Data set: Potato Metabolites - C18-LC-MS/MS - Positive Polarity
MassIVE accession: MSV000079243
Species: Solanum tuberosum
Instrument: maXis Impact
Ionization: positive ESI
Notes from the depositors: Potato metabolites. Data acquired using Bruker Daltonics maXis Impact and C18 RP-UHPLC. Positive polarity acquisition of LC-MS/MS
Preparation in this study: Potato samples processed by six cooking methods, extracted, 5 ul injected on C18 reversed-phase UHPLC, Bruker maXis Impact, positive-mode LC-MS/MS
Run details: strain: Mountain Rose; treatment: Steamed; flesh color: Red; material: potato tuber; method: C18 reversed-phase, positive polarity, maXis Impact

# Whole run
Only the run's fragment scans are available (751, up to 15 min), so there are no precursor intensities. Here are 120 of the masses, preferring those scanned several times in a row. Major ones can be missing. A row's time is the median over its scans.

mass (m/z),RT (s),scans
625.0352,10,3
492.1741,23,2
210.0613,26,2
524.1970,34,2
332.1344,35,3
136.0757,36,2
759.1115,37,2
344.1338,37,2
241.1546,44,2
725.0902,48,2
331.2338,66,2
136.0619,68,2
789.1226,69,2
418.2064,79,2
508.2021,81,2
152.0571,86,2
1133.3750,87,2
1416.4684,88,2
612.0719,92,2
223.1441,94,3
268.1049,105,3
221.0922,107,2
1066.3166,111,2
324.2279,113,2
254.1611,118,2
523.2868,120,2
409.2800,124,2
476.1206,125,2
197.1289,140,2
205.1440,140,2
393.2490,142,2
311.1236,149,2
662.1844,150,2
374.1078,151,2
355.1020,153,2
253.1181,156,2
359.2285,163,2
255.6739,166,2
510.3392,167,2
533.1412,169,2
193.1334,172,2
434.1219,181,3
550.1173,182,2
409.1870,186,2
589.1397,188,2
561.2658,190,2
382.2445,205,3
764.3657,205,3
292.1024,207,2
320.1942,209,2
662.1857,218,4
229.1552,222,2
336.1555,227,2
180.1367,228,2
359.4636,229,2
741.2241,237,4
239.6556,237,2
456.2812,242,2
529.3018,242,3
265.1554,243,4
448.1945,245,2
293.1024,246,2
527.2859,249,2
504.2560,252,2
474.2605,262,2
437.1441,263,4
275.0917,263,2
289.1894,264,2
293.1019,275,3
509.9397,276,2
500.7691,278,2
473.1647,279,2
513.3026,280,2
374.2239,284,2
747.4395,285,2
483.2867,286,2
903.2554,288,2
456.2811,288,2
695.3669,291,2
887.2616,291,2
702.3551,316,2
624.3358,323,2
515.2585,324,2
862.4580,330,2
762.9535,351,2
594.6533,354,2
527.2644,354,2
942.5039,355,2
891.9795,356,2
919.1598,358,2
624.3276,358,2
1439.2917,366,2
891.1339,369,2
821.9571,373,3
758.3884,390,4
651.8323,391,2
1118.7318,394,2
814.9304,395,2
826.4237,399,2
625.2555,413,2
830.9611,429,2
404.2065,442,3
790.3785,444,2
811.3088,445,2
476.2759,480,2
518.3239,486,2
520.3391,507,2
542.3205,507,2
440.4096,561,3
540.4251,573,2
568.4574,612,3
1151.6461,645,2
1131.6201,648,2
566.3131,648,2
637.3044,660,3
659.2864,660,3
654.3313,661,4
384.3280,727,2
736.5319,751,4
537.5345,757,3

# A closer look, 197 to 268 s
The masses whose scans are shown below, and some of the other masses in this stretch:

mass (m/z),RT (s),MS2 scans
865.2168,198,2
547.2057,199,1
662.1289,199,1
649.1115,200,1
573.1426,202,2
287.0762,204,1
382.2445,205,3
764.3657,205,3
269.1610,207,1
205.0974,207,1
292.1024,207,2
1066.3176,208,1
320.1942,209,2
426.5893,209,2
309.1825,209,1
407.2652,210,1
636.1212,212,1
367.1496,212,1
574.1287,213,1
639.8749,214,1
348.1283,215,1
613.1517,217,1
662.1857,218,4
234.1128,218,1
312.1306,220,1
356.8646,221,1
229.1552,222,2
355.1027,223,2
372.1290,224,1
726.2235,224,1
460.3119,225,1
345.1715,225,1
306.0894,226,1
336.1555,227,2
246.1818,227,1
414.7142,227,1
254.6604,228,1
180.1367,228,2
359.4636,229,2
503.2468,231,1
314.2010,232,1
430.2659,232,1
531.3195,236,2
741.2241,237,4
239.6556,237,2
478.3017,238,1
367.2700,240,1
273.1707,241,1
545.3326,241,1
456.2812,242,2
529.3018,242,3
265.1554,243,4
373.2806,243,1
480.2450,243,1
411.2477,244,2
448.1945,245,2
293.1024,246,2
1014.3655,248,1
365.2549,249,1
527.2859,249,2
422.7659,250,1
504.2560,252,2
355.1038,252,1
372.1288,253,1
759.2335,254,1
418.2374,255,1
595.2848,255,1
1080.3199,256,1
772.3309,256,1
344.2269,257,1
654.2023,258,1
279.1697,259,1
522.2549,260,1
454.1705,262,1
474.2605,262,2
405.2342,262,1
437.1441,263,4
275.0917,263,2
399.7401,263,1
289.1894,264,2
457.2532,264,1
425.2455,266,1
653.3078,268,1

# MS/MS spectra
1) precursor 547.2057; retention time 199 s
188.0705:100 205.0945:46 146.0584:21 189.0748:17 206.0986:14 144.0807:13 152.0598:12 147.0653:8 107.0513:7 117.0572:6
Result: Fragments with one fitting formula: 144.0807 C10H10N+.

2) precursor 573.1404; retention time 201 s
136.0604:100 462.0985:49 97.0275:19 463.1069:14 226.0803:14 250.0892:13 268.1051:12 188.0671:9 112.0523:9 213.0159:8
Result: Likely formula C19H25N8O11P ([M+H]+, ion C19H26N8O11P+). Confidence 0.95. Likely class: Pyrimidine nucleotides.
Fragment ions: 463.1069 C13H20N8O9P+ | 136.0604 C4H10NO4+ | 97.0275 C5H5O2+
Possible structures for C19H25N8O11P [M+H]+ (probability): Nc1ccn(C2OC(COP(=O)(O)OC3C(CO)OC(n4cnc5c(N)ncnc54)C3O)C(O)C2O)c(=O)n1 17% | Nc1ccn(C2OC(COP(=O)(O)OC3C(O)C(CO)OC3n3cnc4c(N)ncnc43)C(O)C2O)c(=O)n1 15% | Nc1ccn(C2OC(CO)C(O)C2OP(=O)(O)OCC2OC(n3cnc4c(N)ncnc43)C(O)C2O)c(=O)n1 13% | CpA, Nc1ccn(C2OC(CO)C(OP(=O)(O)OCC3OC(n4cnc5c(N)ncnc54)C(O)C3O)C2O)c(=O)n1 5% | none of these 50%

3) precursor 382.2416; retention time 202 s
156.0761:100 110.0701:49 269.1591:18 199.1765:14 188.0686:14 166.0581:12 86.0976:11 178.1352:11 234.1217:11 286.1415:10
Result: Fragments with one fitting formula: 156.0761 C6H10N3O2+.

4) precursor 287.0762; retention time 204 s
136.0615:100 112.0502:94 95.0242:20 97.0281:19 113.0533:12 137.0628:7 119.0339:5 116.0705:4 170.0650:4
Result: Best ion formula, uncertain: C11H12N4NaO4+. Another ion of the same compound would help confirm this. Confidence 0.69.
Fragment ions: 116.0705 C5H10NO2+ | 112.0502 C4H6N3O+ | 97.0281 C5H5O2+ | 95.0242 C4H3N2O+

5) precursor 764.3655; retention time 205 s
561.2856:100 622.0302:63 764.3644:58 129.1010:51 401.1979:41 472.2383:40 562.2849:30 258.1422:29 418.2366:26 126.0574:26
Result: Best ion formula, uncertain: C31H54N7O15+. This scan alone may not settle the call. Confidence 0.55.
Fragment ions: 764.3644 precursor | 258.1422 C6H20N5O6+
Possible structures for C31H53N7O15 [M+H]+ (probability): CC(=O)NC1C(O)OC(CO)C(O)C1OC(C)C(=O)NC(C)C(=O)NC(CCC(=O)NC(CCCCN)C(=O)NC(C)C(=O)NC(C)C(=O)O)C(=O)O 21% | (NAG)(anMUR)-AqK, CC(=O)NC1C(OC2C3COC(O3)C(N)C2OC(C)C(=O)NC(C)C(=O)NC(CCC(=O)NC(CCCCN)C(=O)O)C(N)=O)OC(CO)C(O)C1O 4% | none of these 75%

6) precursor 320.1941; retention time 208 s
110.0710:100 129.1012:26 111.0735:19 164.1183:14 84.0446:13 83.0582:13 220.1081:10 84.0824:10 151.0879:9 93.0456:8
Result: Fragments with one fitting formula: 84.0446 C4H6NO+.

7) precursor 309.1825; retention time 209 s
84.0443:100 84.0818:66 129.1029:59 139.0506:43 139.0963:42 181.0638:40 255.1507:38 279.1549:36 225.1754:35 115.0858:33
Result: Losses from the precursor: 3 H2O to 255.1507. Fragments with one fitting formula: 115.0858 C5H11N2O+, 84.0818 C5H10N+, 84.0443 C4H6NO+. Commonly read as 84.0818 (lysine or pipecolate immonium), 84.0443 (glutamate or glutamine fragment), though other structures fit.

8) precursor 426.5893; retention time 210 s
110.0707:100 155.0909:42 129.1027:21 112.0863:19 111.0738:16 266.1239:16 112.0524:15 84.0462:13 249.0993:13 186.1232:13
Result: Fragments with one fitting formula: 112.0863 C5H10N3+, 110.0707 C5H8N3+. Commonly read as 110.0707 (histidine immonium), though other structures fit.

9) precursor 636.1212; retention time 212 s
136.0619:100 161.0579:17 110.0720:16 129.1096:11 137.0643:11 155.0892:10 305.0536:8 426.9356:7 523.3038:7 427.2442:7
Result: Best ion formula, uncertain: C20H28N7O13P2+. Confidence 0.56.
Fragment ions: 136.0619 C5H6N5+

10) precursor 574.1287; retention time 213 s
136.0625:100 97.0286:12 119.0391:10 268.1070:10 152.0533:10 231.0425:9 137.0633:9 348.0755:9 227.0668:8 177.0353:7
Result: Likely formula C19H24N7O12P ([M+H]+, ion C19H25N7O12P+). Confidence 0.82.
Fragment ions: 97.0286 C5H5O2+
Possible structures for C19H24N7O12P [M+H]+ (probability): Nc1ncnc2c1ncn2C1OC(CO)C(OP(=O)(O)OCC2OC(n3ccc(=O)[nH]c3=O)C(O)C2O)C1O 39% | Uridylyladenosine, Nc1ncnc2c1ncn2C1OC(COP(=O)(O)OC2C(CO)OC(n3ccc(=O)[nH]c3=O)C2O)C(O)C1O 12% | Nc1ncnc2c1ncn2C1OC(CO)C(O)C1OP(=O)(O)OCC1OC(n2ccc(=O)[nH]c2=O)C(O)C1O 7% | Nc1ncnc2c1ncn2C1OC(COP(=O)(O)OC2C(O)C(CO)OC2n2ccc(O)nc2=O)C(O)C1O 5% | Nc1ncnc2c1ncn2C1OC(CC(OP(=O)(O)O)C2OC(n3ccc(=O)[nH]c3=O)C(O)C2O)C(O)C1O 4% | none of these 33%

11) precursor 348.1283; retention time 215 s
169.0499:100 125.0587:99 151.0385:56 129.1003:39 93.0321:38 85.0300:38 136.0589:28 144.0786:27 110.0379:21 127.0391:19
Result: Best ion formula, uncertain: C14H22NO9+. This scan alone may not settle the call.

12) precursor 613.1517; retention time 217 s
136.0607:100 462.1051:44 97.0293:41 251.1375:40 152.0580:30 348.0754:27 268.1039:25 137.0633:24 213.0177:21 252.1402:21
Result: Likely formula C20H25N10O11P ([M+H]+, ion C20H26N10O11P+). Confidence 0.74. Likely class: Purine nucleotides.
Fragment ions: 97.0293 C5H5O2+
Possible structures for C20H25N10O11P [M+H]+ (probability): Nc1nc2c(ncn2C2OC(COP(=O)(O)OC3C(CO)OC(n4cnc5c(N)ncnc54)C3O)C(O)C2O)c(=O)[nH]1 20% | Nc1nc2c(ncn2C2OC(CO)C(O)C2OP(=O)(O)OCC2OC(n3cnc4c(N)ncnc43)C(O)C2O)c(=O)[nH]1 12% | Nc1nc2c(ncn2C2OC(CO)C(OP(=O)(O)OCC3OC(n4cnc5c(N)ncnc54)C(O)C3O)C2O)c(=O)[nH]1 7% | Nc1nc2c(ncn2C2OC(COP(=O)(O)OCC3OC(n4cnc5c(N)ncnc54)C(O)C3O)C(O)C2O)c(=O)[nH]1 6% | COC1OC(n2cnc3c(=O)[nH]c(N)nc32)C(O)C1OP(=O)(O)OCC1OC(n2cnc3c(N)ncnc32)C(O)C1O 3% | none of these 52%

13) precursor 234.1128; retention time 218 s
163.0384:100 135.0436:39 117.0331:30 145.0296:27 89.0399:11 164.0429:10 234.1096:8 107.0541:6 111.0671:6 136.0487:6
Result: The ion is C13H16NO3+. This scan alone may not settle the call. Confidence 0.91.
Fragment ions: 163.0384 C9H7O3+ loss of C4H9N | 135.0436 C8H7O2+ loss of C5H9NO | 117.0331 C8H5O+

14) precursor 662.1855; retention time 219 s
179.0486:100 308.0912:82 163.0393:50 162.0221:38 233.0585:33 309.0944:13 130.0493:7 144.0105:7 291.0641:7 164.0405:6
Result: Likely formula C26H35N3O15S ([M+H]+, ion C26H36N3O15S+). Confidence 0.90. Likely class: Carboxylic acids and derivatives.
Fragment ions: 163.0393 C9H7O3+ | 162.0221 C5H8NO3S+ | 144.0105 C5H6NO2S+ | 130.0493 C5H8NO3+

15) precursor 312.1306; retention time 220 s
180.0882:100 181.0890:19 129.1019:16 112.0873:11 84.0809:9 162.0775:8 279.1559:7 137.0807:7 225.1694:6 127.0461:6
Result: Likely N2,N2-Dimethylguanosine, CN(C)c1nc2c(ncn2C2OC(CO)C(O)C2O)c(=O)[nH]1 or a close isomer (C12H17N5O5, [M+H]+). Confidence 0.82.
Fragment ions: 180.0882 C7H10N5O+ | 162.0775 C7H8N5+ | 137.0807 C5H13O4+ | 112.0873 C5H10N3+ | 84.0809 C5H10N+
Possible structures for C12H17N5O5 [M+H]+ (probability): N2,N2-Dimethylguanosine, CN(C)c1nc2c(ncn2C2OC(CO)C(O)C2O)c(=O)[nH]1 48% | CN(C)c1ncnc2c1ncn2OC1OC(CO)C(O)C1O 5% | OCCNc1ncnc2c1ncn2C1OC(CO)C(O)C1O 3% | none of these 44%

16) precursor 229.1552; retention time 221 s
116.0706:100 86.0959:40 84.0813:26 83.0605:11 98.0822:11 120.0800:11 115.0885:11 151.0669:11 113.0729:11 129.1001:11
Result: Likely formula C11H20N2O3 ([M+H]+, ion C11H21N2O3+). Confidence 0.77. Likely class: Carboxylic acids and derivatives.
Fragment ions: 116.0706 C5H10NO2+ | 86.0959 C5H12N+ | 84.0813 C5H10N+ | 83.0605 C4H7N2+

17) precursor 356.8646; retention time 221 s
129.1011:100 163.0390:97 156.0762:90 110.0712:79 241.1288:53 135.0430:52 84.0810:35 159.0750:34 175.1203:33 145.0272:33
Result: Fragments with one fitting formula: 156.0762 C6H10N3O2+, 84.0810 C5H10N+. Commonly read as 84.0810 (lysine or pipecolate immonium), though other structures fit.

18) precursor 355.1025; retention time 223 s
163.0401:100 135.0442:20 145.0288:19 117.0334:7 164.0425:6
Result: Chlorogenic Acid, C16H18O9, [M+H]+, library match (level 2). SMILES O=C(C=Cc1ccc(O)c(O)c1)OC1CC(O)(C(=O)O)CC(O)C1O The spectrum does not separate it from Cryptochlorogenic acid (O=C(C=Cc1ccc(O)c(O)c1)OC1C(O)CC(O)(C(=O)O)CC1O). Compound class: Organic oxygen compounds / Organooxygen compounds.
Fragment ions: 163.0401 C9H7O3+ | 145.0288 C9H5O2+ | 135.0442 C8H7O2+ | 117.0334 C8H5O+

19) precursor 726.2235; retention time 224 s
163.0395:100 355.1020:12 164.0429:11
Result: Elutes with scan 18, and together they fit one molecule, C16H18O9, as [M+H]+ there and [2M+NH4]+ here. So this ion is probably C32H40NO18+.
Fragment ions: 355.1020 C16H19O9+ | 163.0395 C9H7O3+

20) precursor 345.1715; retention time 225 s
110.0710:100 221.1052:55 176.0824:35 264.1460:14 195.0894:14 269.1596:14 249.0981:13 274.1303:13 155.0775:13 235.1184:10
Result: Unassigned.

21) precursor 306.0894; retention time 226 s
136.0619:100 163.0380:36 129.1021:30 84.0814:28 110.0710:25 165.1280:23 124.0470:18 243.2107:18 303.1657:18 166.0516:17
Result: Fragments with one fitting formula: 84.0814 C5H10N+. Commonly read as 84.0814 (lysine or pipecolate immonium), though other structures fit.

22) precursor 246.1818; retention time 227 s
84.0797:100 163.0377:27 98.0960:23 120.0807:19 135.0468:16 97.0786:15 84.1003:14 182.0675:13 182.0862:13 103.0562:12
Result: Best ion formula, uncertain: C11H24N3O3+. Much of the strong signal is not assigned to this ion.

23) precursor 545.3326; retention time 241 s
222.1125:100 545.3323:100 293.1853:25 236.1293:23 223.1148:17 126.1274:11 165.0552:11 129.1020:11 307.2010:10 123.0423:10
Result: Likely formula C29H44N4O6 ([M+H]+, ion C29H45N4O6+). Confidence 0.98. Likely class: Phenols.
Fragment ions: 545.3323 precursor | 307.2010 C17H27N2O3+ | 293.1853 C16H25N2O3+ | 236.1293 C13H18NO3+ | 222.1125 C12H16NO3+ | 165.0552 C9H9O3+ | 126.1274 C8H16N+
Possible structures for C29H44N4O6 [M+H]+ (probability): NCCCN(CCCCCN(CCCN)C(=O)CCc1ccc(O)c(O)c1)C(=O)CCc1ccc(O)c(O)c1 7% | O=C(CCc1ccc(O)c(O)c1)NCCCCNCCCCNCCCNC(=O)CCc1ccc(O)c(O)c1 (in silico) 5% | NCCCN(CCCCNCCCCNC(=O)CCc1ccc(O)c(O)c1)C(=O)CCc1ccc(O)c(O)c1 (in silico) 3% | none of these 85%

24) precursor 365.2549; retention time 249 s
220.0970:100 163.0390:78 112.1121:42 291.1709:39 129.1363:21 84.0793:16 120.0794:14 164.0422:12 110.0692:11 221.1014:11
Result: Likely formula C19H32N4O3 ([M+H]+, ion C19H33N4O3+). Confidence 0.95.
Fragment ions: 291.1709 C16H23N2O3+ loss of C3H10N2 | 220.0970 C12H14NO3+ | 163.0390 C9H7O3+ | 112.1121 C7H14N+
Possible structures for C19H32N4O3 [M+H]+ (probability): COC(=O)c1ccc(C(=O)NCCCNCCCCNCCCN)cc1 21% | NCCCNCCCCNCCCNC(=O)C=Cc1ccc(O)c(O)c1 (in silico) 15% | none of these 64%

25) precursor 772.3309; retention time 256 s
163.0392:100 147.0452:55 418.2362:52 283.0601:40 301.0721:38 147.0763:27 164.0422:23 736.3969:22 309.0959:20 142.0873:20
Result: Fragments with one fitting formula: 147.0763 C5H11N2O3+, 142.0873 C7H12NO2+.

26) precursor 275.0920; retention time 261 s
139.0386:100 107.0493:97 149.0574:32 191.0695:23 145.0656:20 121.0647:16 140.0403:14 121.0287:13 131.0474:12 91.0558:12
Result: [M+H]+ of C15H14O5, probably Afzelechin, Oc1ccc(C2Oc3cc(O)cc(O)c3CC2O)cc1. Confidence 0.82. Likely class: Flavonoids.
Fragment ions: 191.0695 C11H11O3+ loss of C4H4O2 | 145.0656 C10H9O+ | 139.0386 C7H7O3+ | 121.0647 C8H9O+ | 121.0287 C7H5O2+ | 107.0493 C7H7O+ hydroxybenzyl
Possible structures for C15H14O5 [M+H]+ (probability): Afzelechin, Oc1ccc(C2Oc3cc(O)cc(O)c3CC2O)cc1 82% | none of these 18%

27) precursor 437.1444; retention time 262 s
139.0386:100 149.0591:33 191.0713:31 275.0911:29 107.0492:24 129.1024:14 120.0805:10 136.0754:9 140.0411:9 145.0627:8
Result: Losses from the precursor: C6H10O5 to 275.0911.

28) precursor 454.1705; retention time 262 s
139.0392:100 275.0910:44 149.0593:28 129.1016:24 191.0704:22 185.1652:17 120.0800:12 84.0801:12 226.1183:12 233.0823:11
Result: Likely OCC1OC(Oc2cc(O)c3c(c2)OC(c2ccc(O)cc2)C(O)C3)C(O)C(O)C1O or a close isomer (C21H24O10, [M+NH4]+). Confidence 0.78. Likely class: Flavonoids. This scan alone may not settle the call.
Fragment ions: 275.0910 C15H15O5+ | 233.0823 C13H13O4+ | 191.0704 C11H11O3+ | 149.0593 C9H9O2+ | 139.0392 C7H7O3+
Possible structures for C21H24O10 [M+NH4]+ (probability): OCC1OC(Oc2cc(O)c3c(c2)OC(c2ccc(O)cc2)C(O)C3)C(O)C(O)C1O 47% | epiafzelechin 3-o-beta-d-allopyranoside, OCC1OC(OC2Cc3c(O)cc(O)cc3OC2c2ccc(O)cc2)C(O)C(O)C1O 7% | OCC1OC(Oc2cc(O)cc3c2CC(O)C(c2ccc(O)cc2)O3)C(O)C(O)C1O 7% | O=C(Cc1ccc(O)cc1)Cc1c(O)cc(O)cc1OC1OC(CO)C(O)C(O)C1O 5% | OCC1OC(Oc2ccc(C3Oc4cc(O)cc(O)c4CC3O)cc2)C(O)C(O)C1O 4% | none of these 30%

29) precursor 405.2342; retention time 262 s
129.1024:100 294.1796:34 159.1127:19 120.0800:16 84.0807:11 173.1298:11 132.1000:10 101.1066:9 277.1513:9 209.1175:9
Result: Likely formula C17H32N4O7 ([M+H]+, ion C17H33N4O7+). Confidence 0.91. Likely class: Polypeptides. This scan alone may not settle the call.
Fragment ions: 294.1796 C15H24N3O3+ | 277.1513 C10H21N4O5+ | 209.1175 C12H17O3+ | 159.1127 C7H15N2O2+ | 101.1066 C5H13N2+ | 84.0807 C5H10N+
Possible structures for C17H32N4O7 [M+H]+ (probability): CC(C)CC(NC(=O)C(CO)NC(=O)C(NC(=O)C(N)CO)C(C)C)C(=O)O (in silico) 14% | CCC(C)C(NC(=O)C(CO)NC(=O)C(NC(=O)C(N)CO)C(C)C)C(=O)O (in silico) 5% | none of these 81%

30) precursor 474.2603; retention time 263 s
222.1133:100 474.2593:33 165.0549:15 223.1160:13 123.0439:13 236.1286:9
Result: [M+H]+ of C25H35N3O6, probably Di-dihydrocaffeoyl spermidine, O=C(CCc1ccc(O)c(O)c1)NCCCCNCCCNC(=O)CCc1ccc(O)c(O)c1. Confidence 0.81. Likely class: Phenols.
Fragment ions: 474.2593 precursor | 236.1286 C13H18NO3+ (*CCCCNC(=O)CCc1ccc(O)c(O)c1) | 222.1133 C12H16NO3+ (*CCCNC(=O)CCc1ccc(O)c(O)c1) | 165.0549 C9H9O3+ (*C(=O)CCc1ccc(O)c(O)c1) | 123.0439 C7H7O2+ (*Cc1ccc(O)c(O)c1)
Possible structures for C25H35N3O6 [M+H]+ (probability): Di-dihydrocaffeoyl spermidine, O=C(CCc1ccc(O)c(O)c1)NCCCCNCCCNC(=O)CCc1ccc(O)c(O)c1 81% | NCCCCN(CCCNC(=O)CCc1ccc(O)c(O)c1)C(=O)CCc1ccc(O)c(O)c1 6% | NCCCNCCCCN(C(=O)CCc1ccc(O)c(O)c1)C(=O)CCc1ccc(O)c(O)c1 3% | NCCCN(CCCCNC(=O)CCc1ccc(O)c(O)c1)C(=O)CCc1ccc(O)c(O)c1 3% | none of these 7%

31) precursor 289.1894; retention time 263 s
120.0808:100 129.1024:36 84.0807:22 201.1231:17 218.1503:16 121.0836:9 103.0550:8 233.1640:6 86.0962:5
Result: Ranked ion formulas (unconfirmed): C17H25N2O2+, score 0.10. Fragments with one fitting formula: 86.0962 C5H12N+, 84.0807 C5H10N+. Commonly read as 84.0807 (lysine or pipecolate immonium), though other structures fit.

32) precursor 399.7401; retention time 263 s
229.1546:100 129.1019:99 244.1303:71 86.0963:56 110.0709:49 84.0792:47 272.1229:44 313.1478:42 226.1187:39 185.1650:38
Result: Fragments with one fitting formula: 86.0963 C5H12N+. Commonly read as 86.0963 (leucine or isoleucine immonium), though other structures fit.

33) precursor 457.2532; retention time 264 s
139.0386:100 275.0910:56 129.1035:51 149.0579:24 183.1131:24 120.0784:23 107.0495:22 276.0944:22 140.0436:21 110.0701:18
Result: Fragments with one fitting formula: 107.0495 C7H7O+.

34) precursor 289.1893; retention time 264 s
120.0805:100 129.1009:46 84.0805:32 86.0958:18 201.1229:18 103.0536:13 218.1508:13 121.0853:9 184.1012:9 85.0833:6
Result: Fragments with one fitting formula: 103.0536 C8H7+, 86.0958 C5H12N+, 84.0805 C5H10N+. Commonly read as 86.0958 (leucine or isoleucine immonium), 84.0805 (lysine or pipecolate immonium), though other structures fit.

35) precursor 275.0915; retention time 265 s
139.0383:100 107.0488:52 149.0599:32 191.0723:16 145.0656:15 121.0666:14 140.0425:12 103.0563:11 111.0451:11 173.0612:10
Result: [M+H]+ of C15H14O5; a weak lead is Afzelechin, Oc1ccc(C2Oc3cc(O)cc(O)c3CC2O)cc1 or something close to it. This scan alone may not settle the call. Confidence 0.51.
Fragment ions: 149.0599 C9H9O2+ | 145.0656 C10H9O+ | 139.0383 C7H7O3+ | 111.0451 C6H7O2+ | 107.0488 C7H7O+
Possible structures for C15H14O5 [M+H]+ (probability): Afzelechin, Oc1ccc(C2Oc3cc(O)cc(O)c3CC2O)cc1 32% | Oritin, Oc1ccc(C2Oc3c(ccc(O)c3O)CC2O)cc1 3% | none of these 65%

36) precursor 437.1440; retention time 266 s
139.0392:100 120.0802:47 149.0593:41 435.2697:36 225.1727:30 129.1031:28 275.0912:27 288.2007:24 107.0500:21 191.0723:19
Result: Appears at about the same time as scan 28, and together they fit one molecule, C21H24O10, as [M+NH4]+ there and [M+H]+ here. From this scan alone: Losses from the precursor: C6H10O5 to 275.0912. Fragments with one fitting formula: 107.0500 C7H7O+.

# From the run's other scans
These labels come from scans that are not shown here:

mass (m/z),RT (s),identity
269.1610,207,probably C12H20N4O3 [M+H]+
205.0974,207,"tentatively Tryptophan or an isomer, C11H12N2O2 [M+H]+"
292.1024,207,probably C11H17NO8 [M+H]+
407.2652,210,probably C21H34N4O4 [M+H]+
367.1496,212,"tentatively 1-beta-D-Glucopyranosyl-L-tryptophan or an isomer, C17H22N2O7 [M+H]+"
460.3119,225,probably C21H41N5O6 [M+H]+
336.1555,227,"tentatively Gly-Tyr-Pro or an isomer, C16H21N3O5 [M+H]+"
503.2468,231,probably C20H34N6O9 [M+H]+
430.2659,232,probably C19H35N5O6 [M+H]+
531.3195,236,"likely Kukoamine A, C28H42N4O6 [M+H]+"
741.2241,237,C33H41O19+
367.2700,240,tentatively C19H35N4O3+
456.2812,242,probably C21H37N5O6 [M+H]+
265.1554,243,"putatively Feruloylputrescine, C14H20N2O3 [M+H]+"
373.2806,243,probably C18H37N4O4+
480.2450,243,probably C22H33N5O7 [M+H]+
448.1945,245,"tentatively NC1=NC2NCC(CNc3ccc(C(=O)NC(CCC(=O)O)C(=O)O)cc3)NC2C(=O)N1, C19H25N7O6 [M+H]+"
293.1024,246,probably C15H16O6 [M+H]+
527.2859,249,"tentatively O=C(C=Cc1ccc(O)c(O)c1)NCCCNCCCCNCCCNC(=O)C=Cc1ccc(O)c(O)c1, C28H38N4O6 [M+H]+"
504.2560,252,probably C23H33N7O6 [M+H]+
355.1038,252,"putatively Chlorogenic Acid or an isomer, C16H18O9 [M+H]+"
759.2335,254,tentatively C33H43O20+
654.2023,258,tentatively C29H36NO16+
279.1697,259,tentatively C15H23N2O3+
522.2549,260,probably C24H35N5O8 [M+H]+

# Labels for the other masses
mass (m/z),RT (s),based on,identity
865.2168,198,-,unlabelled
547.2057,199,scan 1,unlabelled
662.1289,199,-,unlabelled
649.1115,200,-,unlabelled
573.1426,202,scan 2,probably C19H25N8O11P [M+H]+
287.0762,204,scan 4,tentatively C11H12N4NaO4+
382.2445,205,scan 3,unlabelled
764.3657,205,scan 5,tentatively C31H54N7O15+
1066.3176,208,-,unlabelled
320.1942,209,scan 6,unlabelled
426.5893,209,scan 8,unlabelled
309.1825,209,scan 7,unlabelled
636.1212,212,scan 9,tentatively C20H28N7O13P2+
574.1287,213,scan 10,probably C19H24N7O12P [M+H]+
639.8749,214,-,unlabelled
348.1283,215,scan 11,tentatively C14H22NO9+
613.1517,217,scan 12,probably C20H25N10O11P [M+H]+
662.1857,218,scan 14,probably C26H35N3O15S [M+H]+
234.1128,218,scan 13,probably C13H16NO3+
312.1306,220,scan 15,"likely N2,N2-Dimethylguanosine or an isomer, C12H17N5O5 [M+H]+"
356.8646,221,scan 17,unlabelled
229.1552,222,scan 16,probably C11H20N2O3 [M+H]+
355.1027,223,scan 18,"putatively Chlorogenic Acid or an isomer, C16H18O9 [M+H]+"
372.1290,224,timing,probably [M+NH4]+ of the molecule that gives 355.1027 (putatively Chlorogenic Acid or an isomer)
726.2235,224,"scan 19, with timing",probably [2M+NH4]+ of the molecule that gives 355.1027 (putatively Chlorogenic Acid or an isomer)
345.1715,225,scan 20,unlabelled
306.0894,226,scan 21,unlabelled
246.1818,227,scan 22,tentatively C11H24N3O3+ (the spectrum may be mixed)
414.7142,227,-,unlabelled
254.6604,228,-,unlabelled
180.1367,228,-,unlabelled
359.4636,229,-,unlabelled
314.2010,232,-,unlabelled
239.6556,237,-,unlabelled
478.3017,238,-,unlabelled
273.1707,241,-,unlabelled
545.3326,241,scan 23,probably C29H44N4O6 [M+H]+
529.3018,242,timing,probably [2M+H]+ of the molecule that gives 265.1554 (putatively Feruloylputrescine)
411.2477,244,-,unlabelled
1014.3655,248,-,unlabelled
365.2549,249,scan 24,probably C19H32N4O3 [M+H]+
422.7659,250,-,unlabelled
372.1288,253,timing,probably [M+NH4]+ of the molecule that gives 355.1038 (putatively Chlorogenic Acid or an isomer)
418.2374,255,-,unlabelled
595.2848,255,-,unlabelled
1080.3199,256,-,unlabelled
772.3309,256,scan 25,unlabelled
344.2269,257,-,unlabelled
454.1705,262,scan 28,"likely OCC1OC(Oc2cc(O)c3c(c2)OC(c2ccc(O)cc2)C(O)C3)C(O)C(O)C1O or an isomer, C21H24O10 [M+NH4]+"
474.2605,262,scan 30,"likely Di-dihydrocaffeoyl spermidine, C25H35N3O6 [M+H]+"
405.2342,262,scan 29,probably C17H32N4O7 [M+H]+
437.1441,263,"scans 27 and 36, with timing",probably [M+H]+ of the molecule that gives 454.1705 (C21H24O10)
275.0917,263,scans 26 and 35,"likely Afzelechin, C15H14O5 [M+H]+"
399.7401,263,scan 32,unlabelled
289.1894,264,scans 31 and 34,unlabelled
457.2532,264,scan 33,unlabelled
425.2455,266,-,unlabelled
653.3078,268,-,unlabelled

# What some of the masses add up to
- At 223 s, 3 masses probably come from one molecule, putatively Chlorogenic Acid or an isomer (C16H18O9): 355.1027 [M+H]+, 372.1290 [M+NH4]+ and 726.2235 [2M+NH4]+.
- At 243 s, 2 masses probably come from one molecule, putatively Feruloylputrescine (C14H20N2O3): 265.1554 [M+H]+ and 529.3018 [2M+H]+.
- At 252 s, 2 masses probably come from one molecule, putatively Chlorogenic Acid or an isomer (C16H18O9): 355.1038 [M+H]+ and 372.1288 [M+NH4]+.
- At 262 s, 2 masses probably come from one molecule, likely OCC1OC(Oc2cc(O)c3c(c2)OC(c2ccc(O)cc2)C(O)C3)C(O)C(O)C1O or an isomer (C21H24O10): 454.1705 [M+NH4]+ and 437.1441 [M+H]+.